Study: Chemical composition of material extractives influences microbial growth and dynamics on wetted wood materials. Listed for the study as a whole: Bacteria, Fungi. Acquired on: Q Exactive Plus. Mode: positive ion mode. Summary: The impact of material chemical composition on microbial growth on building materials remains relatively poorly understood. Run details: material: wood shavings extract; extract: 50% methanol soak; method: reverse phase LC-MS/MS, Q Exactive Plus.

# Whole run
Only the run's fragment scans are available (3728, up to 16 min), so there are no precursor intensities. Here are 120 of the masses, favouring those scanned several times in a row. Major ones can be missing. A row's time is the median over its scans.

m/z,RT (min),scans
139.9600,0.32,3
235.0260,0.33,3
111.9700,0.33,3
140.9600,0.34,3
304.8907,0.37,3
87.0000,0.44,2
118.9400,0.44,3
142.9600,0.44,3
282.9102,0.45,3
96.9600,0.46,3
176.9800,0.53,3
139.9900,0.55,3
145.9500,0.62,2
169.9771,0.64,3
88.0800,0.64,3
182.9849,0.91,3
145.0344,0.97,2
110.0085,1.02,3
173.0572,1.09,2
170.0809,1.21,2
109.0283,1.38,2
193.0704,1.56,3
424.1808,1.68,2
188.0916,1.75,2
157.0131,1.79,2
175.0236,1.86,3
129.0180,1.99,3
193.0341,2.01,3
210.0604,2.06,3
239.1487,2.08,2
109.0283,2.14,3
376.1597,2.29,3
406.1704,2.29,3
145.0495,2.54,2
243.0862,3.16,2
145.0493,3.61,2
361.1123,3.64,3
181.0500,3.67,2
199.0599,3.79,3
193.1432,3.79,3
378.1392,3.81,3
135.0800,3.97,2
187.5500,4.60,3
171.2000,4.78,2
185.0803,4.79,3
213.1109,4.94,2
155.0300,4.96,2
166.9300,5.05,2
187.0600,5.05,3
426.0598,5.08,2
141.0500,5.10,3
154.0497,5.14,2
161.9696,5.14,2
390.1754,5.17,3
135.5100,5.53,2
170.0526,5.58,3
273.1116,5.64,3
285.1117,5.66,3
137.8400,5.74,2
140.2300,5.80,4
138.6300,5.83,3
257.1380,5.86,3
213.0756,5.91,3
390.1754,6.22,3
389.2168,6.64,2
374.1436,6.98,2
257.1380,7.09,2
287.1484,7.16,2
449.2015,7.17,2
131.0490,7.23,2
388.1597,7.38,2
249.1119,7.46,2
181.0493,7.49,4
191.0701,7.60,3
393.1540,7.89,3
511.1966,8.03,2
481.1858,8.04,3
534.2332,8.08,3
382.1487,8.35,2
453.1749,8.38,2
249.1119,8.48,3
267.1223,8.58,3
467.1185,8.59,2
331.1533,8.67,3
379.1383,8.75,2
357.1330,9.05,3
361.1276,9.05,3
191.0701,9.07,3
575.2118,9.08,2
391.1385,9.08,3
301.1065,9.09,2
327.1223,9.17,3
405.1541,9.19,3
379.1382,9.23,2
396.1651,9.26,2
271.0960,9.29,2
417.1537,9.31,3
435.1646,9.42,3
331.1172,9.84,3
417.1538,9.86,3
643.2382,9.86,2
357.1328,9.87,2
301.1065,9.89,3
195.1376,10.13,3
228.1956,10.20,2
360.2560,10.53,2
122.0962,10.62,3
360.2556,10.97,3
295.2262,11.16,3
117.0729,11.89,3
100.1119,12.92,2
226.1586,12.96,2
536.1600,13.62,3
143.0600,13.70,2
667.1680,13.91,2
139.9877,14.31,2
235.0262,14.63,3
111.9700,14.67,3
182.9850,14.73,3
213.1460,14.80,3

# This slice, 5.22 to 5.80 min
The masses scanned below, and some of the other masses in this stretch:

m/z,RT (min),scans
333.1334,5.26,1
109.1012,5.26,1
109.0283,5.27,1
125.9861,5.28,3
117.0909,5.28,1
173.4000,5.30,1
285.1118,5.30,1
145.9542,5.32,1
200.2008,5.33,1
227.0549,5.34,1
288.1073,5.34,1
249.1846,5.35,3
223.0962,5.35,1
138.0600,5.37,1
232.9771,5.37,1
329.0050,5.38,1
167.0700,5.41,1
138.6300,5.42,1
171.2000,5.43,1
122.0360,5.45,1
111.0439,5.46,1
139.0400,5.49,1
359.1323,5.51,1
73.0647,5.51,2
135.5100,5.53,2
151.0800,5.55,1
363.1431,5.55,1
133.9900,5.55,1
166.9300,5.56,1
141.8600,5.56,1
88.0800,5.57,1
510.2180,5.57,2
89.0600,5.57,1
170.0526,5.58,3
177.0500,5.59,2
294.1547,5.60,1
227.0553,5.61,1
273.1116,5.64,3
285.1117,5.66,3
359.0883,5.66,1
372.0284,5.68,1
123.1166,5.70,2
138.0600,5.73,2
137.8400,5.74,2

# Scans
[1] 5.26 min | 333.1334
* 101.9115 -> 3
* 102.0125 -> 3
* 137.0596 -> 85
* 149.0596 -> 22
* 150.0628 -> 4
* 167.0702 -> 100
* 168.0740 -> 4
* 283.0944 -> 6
Ion formula C18H21O6+; adduct and structure open. Confidence 1.00.
Assigned peaks:
  137.0596: C8H9O2+
  149.0596: C9H9O2+
  167.0702: C9H11O3+

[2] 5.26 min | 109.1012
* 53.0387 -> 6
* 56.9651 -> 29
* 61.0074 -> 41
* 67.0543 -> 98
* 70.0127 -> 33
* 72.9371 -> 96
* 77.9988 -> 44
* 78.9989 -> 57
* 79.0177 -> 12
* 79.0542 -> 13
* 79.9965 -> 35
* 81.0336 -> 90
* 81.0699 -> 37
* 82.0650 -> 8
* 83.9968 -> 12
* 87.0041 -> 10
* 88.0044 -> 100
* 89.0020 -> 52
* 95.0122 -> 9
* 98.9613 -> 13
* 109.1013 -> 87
Tentative composition C8H13+. Possibly formed in the source. Some main peaks are unassigned, so the spectrum may be mixed.

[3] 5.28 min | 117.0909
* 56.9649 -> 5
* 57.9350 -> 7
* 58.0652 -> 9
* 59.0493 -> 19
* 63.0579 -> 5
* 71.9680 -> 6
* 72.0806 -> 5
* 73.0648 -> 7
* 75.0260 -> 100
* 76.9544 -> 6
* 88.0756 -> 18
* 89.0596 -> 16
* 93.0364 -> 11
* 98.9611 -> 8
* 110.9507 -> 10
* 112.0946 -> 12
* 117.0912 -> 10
Tentative composition C6H13O2+. Some main peaks are unassigned, so the spectrum may be mixed.

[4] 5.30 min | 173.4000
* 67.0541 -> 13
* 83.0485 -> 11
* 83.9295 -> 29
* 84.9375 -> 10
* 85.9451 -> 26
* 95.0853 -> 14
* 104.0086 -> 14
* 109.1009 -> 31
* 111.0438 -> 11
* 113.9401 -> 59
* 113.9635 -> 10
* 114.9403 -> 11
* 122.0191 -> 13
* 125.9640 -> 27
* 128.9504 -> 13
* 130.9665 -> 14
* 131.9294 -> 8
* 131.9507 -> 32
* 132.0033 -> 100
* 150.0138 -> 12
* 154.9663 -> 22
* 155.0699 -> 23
Formula: undetermined. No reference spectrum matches.

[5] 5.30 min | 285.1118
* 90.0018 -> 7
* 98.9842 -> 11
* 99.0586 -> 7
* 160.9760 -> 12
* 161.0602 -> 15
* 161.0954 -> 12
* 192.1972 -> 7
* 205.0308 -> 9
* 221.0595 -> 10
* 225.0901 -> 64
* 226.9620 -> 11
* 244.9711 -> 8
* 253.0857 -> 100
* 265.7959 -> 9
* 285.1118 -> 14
Ion formula C17H17O4+; adduct and structure open. Confidence 1.00.
Assigned peaks:
  161.0602: C10H9O2+
  161.0954: C11H13O+
  221.0595: C15H9O2+
  225.0901: C15H13O2+
  253.0857: C16H13O3+
  285.1118: C17H17O4+ precursor

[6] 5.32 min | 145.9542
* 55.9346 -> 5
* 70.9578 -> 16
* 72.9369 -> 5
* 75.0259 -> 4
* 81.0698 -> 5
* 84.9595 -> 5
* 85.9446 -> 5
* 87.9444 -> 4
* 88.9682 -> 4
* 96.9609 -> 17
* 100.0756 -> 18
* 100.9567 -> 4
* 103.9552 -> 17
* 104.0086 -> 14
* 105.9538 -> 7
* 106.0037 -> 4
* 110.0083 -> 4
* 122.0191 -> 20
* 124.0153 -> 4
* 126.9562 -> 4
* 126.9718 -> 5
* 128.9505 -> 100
Likely inorganic or metal-containing ion. Confidence 0.80.

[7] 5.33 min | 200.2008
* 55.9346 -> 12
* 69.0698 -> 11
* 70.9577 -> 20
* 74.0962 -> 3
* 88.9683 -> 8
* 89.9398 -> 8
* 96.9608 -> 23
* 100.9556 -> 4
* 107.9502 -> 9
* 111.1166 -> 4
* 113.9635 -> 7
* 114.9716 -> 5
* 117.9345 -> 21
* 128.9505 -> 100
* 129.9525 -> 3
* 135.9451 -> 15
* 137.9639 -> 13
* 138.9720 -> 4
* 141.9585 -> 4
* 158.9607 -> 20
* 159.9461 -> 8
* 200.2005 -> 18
Tentative composition C12H26NO+. This spectrum alone may not be enough to confirm it. Some main peaks are unassigned, so the spectrum may be mixed.

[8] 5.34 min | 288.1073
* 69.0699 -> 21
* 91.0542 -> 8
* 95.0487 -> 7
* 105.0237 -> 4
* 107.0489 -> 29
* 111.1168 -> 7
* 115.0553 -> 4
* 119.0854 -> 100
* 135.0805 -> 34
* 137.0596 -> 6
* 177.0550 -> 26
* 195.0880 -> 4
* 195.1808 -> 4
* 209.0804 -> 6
Tentative composition C12H18NO7+. Confidence 0.53.
Assigned peaks:
  69.0699: C5H9+
  91.0542: C7H7+
  95.0487: C6H7O+
  107.0489: C7H7O+
  111.1168: C8H15+
  119.0854: C9H11+
  135.0805: C9H11O+
  137.0596: C8H9O2+
  177.0550: C10H9O3+
  209.0804: C11H13O4+

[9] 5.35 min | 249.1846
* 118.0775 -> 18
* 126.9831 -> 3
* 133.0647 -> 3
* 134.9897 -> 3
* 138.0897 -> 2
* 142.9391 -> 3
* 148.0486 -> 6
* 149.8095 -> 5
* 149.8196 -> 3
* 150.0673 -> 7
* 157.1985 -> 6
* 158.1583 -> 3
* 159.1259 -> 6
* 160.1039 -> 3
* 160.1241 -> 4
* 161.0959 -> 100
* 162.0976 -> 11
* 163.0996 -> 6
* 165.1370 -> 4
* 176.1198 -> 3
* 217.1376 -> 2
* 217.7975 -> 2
C16H25O2+; most likely C16H24O2 as [M+H]+. No structure assigned. This scan alone may not settle the call. Confidence 0.84.
Assigned peaks:
  118.0775: C9H10+•
  161.0959: C11H13O+

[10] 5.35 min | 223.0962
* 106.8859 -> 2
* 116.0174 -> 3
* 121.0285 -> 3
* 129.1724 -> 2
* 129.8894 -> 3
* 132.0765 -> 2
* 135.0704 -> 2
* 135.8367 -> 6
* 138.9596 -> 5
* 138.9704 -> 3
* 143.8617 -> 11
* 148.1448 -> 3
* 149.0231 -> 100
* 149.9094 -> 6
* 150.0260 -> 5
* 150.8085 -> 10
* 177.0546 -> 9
Likely Diethyl phthalate, CCOC(=O)c1ccccc1C(=O)OCC or a close isomer (C12H14O4, [M+H]+). Confidence 0.80.
Assigned peaks:
  149.0231: C8H5O3+
  177.0546: C10H9O3+
Ranked candidates for C12H14O4 [M+H]+:
  Diethyl phthalate, CCOC(=O)c1ccccc1C(=O)OCC 0.36
  3,3-diethoxy-2-benzofuran-1-one, CCOC1(OCC)OC(=O)c2ccccc21 0.06
  ethyl 2-hydroxy-3-propanoylbenzoate, CCOC(=O)c1cccc(C(=O)CC)c1O 0.04
  something else 0.54

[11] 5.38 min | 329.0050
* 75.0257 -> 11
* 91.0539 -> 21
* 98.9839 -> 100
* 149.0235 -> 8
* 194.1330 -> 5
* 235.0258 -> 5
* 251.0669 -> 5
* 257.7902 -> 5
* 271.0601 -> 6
Ranked ion formulas (unconfirmed): C12H10O9P+, score 0.71. Assuming C12H10O9P+: assigned ions: 149.0235 C8H5O3+, 98.9839 H4O4P+, 91.0539 C7H7+. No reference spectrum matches.

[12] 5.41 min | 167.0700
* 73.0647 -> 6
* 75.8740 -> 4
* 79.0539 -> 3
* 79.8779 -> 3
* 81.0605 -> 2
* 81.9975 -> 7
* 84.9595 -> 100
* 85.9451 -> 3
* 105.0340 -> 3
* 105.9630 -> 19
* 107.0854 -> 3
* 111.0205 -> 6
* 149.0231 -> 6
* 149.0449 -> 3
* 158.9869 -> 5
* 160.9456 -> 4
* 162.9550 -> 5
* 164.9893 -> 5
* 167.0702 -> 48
C9H11O3+; most likely C9H10O3 as [M+H]+. No structure assigned. Some main peaks are unassigned, so the spectrum may be mixed.

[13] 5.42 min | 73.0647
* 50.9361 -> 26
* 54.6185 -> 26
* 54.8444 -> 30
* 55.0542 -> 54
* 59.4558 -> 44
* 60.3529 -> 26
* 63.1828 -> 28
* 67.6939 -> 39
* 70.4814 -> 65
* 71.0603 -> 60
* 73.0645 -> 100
C4H9O+; most likely C4H8O as [M+H]+. No structure assigned.

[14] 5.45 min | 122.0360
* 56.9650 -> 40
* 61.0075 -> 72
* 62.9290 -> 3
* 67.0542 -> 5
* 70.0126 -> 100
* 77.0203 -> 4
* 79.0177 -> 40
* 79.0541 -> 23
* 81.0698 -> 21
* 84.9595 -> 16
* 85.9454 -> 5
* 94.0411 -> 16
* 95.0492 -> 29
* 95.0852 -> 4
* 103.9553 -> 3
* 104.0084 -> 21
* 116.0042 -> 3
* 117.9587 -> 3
Neutral losses: CO to 94.0411. By mass alone: 79.0177 C5H3O+. Formula: undetermined. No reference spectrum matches.

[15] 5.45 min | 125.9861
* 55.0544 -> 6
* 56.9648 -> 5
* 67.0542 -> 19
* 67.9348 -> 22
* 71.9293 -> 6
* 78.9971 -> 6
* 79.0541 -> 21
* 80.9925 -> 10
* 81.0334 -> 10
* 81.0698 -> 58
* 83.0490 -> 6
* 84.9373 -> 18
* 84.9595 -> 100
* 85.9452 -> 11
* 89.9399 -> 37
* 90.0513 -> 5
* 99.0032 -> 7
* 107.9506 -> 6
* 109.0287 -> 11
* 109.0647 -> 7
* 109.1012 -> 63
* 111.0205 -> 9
Formula: undetermined. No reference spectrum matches.

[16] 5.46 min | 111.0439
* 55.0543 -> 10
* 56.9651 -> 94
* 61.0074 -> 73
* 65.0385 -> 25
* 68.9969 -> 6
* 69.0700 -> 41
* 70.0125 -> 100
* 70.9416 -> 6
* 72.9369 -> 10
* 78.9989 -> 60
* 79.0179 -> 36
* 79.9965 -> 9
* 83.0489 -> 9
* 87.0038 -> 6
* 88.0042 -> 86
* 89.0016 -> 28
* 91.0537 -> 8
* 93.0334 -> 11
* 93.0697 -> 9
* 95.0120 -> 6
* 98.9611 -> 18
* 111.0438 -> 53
Ion formula C6H7O2+; adduct and structure open. Possibly formed in the source. Some main peaks are unassigned, so the spectrum may be mixed.

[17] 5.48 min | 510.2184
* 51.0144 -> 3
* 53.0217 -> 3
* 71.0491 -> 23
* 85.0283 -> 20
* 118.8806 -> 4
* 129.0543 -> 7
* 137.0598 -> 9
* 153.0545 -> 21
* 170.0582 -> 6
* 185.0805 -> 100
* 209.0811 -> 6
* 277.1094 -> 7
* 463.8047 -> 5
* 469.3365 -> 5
[M+NH4]+ of C21H32O13; a weak lead is COc1cc(OC2OC(CO)C(O)C(O)C2OC2OC(C)C(O)C(O)C2O)cc(OC)c1OC or something close to it. Confidence 0.52.
Assigned peaks:
  71.0491: C4H7O+
  85.0283: C4H5O2+
  129.0543: C6H9O3+
  137.0598: C8H9O2+
  153.0545: C8H9O3+
  185.0805: C9H13O4+
  209.0811: C11H13O4+

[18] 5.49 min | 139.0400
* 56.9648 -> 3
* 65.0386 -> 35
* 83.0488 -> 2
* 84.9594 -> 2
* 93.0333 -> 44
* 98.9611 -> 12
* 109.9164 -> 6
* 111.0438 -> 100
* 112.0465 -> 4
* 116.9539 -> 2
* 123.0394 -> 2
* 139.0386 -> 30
Neutral losses: C2H2O3 to 65.0386. By mass alone: 65.0386 C5H5+. Formula: undetermined. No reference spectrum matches.

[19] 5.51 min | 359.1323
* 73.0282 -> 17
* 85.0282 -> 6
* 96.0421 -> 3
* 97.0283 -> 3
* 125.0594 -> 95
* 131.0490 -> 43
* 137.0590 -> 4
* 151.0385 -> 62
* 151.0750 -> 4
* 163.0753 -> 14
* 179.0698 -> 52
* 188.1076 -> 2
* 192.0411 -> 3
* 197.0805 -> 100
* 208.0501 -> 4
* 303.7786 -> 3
[M+H]+ of C16H22O9; a weak lead is COc1cc(C(=O)CCOC2OC(CO)C(O)C(O)C2O)ccc1O or something close to it. Confidence 0.52.
Assigned peaks:
  73.0282: C3H5O2+
  85.0282: C4H5O2+
  125.0594: C7H9O2+
  131.0490: C9H7O+
  151.0385: C8H7O3+
  163.0753: C10H11O2+
  179.0698: C10H11O3+
  197.0805: C10H13O4+
Ranked candidates for C16H22O9 [M+H]+:
  COc1cc(C(=O)CCOC2OC(CO)C(O)C(O)C2O)ccc1O 0.18
  something else 0.82

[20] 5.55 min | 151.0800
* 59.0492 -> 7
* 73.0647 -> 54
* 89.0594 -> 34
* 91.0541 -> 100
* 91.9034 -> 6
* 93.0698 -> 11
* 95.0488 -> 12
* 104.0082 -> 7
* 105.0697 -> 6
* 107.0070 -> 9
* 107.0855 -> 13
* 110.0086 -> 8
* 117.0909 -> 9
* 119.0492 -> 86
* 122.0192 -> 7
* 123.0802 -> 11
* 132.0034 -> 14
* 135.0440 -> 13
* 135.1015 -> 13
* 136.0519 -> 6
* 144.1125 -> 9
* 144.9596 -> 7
By mass alone: 117.0909 C6H13O2+, 89.0594 C4H9O2+, 59.0492 C3H7O+. Formula: undetermined. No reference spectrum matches.

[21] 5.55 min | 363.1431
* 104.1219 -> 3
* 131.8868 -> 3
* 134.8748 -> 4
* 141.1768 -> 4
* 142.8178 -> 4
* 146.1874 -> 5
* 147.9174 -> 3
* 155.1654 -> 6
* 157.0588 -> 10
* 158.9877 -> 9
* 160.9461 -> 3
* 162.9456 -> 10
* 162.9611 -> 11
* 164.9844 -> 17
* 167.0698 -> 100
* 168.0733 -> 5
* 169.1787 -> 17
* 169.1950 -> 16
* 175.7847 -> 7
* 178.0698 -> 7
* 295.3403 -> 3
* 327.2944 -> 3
Tentative composition C19H23O7+. Confidence 0.62.
Assigned peaks:
  167.0698: C9H11O3+

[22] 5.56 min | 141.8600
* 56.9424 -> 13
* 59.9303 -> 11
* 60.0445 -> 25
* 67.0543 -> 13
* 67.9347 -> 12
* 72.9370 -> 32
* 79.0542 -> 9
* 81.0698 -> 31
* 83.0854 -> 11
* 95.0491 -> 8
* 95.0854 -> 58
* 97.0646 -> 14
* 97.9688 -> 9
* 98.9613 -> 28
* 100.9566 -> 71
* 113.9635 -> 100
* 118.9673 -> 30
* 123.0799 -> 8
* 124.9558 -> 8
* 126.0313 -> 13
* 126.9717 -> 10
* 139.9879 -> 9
Formula: undetermined. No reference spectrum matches.

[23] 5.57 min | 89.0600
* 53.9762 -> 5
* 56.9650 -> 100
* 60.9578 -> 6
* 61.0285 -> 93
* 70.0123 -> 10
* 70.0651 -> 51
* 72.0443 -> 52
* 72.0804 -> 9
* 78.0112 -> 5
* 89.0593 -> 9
Neutral losses: C2H4 to 61.0285. By mass alone: 61.0285 C2H5O2+. Formula: undetermined. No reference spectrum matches.

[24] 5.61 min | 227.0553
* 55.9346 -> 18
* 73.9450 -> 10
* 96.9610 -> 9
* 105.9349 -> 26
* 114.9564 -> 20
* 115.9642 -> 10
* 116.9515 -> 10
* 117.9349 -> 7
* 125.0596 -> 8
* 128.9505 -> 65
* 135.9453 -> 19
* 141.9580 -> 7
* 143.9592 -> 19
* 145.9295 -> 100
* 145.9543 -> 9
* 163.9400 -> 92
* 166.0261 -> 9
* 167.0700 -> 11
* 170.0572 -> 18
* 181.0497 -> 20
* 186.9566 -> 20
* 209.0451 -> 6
C10H11O6+; most likely C10H10O6 as [M+H]+. No structure assigned. Some main peaks are unassigned, so the spectrum may be mixed.

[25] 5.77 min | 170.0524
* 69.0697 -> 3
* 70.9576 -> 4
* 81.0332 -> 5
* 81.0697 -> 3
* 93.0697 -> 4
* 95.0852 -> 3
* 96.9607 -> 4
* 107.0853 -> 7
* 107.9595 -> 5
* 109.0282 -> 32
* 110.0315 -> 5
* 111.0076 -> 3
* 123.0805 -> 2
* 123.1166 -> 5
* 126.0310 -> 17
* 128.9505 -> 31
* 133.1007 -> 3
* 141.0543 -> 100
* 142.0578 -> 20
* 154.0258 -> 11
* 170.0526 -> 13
C8H9O4+; most likely C8H8O4 as [M+H]+. No structure assigned. What was isolated is the M+1 isotope of that ion. Confidence 0.93.

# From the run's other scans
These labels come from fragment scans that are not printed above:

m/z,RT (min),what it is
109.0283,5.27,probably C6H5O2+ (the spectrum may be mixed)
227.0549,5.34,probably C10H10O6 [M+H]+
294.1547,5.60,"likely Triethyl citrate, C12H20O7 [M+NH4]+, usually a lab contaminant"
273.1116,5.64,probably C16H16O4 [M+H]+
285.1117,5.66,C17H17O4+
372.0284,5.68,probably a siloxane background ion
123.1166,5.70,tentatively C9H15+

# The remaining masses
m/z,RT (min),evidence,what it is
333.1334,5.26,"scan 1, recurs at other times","C18H21O6+ (perhaps background, or a peak's tail)"
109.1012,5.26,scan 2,tentatively C8H13+ (the spectrum may be mixed)
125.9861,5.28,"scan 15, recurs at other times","unassigned (perhaps background, or a peak's tail)"
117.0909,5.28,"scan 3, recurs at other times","tentatively C6H13O2+ (the spectrum may be mixed) (perhaps background, or a peak's tail)"
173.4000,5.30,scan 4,unassigned
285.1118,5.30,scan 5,C17H17O4+
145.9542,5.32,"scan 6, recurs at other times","probably an inorganic or metal-containing ion (perhaps background, or a peak's tail)"
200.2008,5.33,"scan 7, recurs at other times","tentatively C12H26NO+ (the spectrum may be mixed) (perhaps background, or a peak's tail)"
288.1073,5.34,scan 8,tentatively C12H18NO7+
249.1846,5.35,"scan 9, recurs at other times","probably C16H24O2 [M+H]+ (perhaps background, or a peak's tail)"
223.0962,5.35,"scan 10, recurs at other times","likely Diethyl phthalate or an isomer, C12H14O4 [M+H]+, usually a lab contaminant (perhaps background, or a peak's tail)"
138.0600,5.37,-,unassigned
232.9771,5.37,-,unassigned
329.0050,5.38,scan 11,unassigned
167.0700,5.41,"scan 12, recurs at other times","probably C9H10O3 [M+H]+ (the spectrum may be mixed) (perhaps background, or a peak's tail)"
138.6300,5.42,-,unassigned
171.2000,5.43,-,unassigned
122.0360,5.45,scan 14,unassigned
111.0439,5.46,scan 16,probably C6H7O2+ (the spectrum may be mixed)
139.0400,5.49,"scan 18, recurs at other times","unassigned (perhaps background, or a peak's tail)"
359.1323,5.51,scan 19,"tentatively COc1cc(C(=O)CCOC2OC(CO)C(O)C(O)C2O)ccc1O or an isomer, C16H22O9 [M+H]+"
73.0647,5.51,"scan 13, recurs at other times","probably C4H8O [M+H]+ (perhaps background, or a peak's tail)"
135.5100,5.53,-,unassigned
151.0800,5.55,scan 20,unassigned
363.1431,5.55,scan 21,tentatively C19H23O7+
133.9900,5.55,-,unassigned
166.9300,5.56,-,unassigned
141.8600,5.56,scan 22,unassigned
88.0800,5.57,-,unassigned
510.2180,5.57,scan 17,"tentatively COc1cc(OC2OC(CO)C(O)C(O)C2OC2OC(C)C(O)C(O)C2O)cc(OC)c1OC or an isomer, C21H32O13 [M+NH4]+"
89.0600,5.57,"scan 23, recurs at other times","unassigned (perhaps background, or a peak's tail)"
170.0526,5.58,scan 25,perhaps an isotope peak of C8H9O4+
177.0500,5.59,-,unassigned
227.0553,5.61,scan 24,probably C10H10O6 [M+H]+ (the spectrum may be mixed)
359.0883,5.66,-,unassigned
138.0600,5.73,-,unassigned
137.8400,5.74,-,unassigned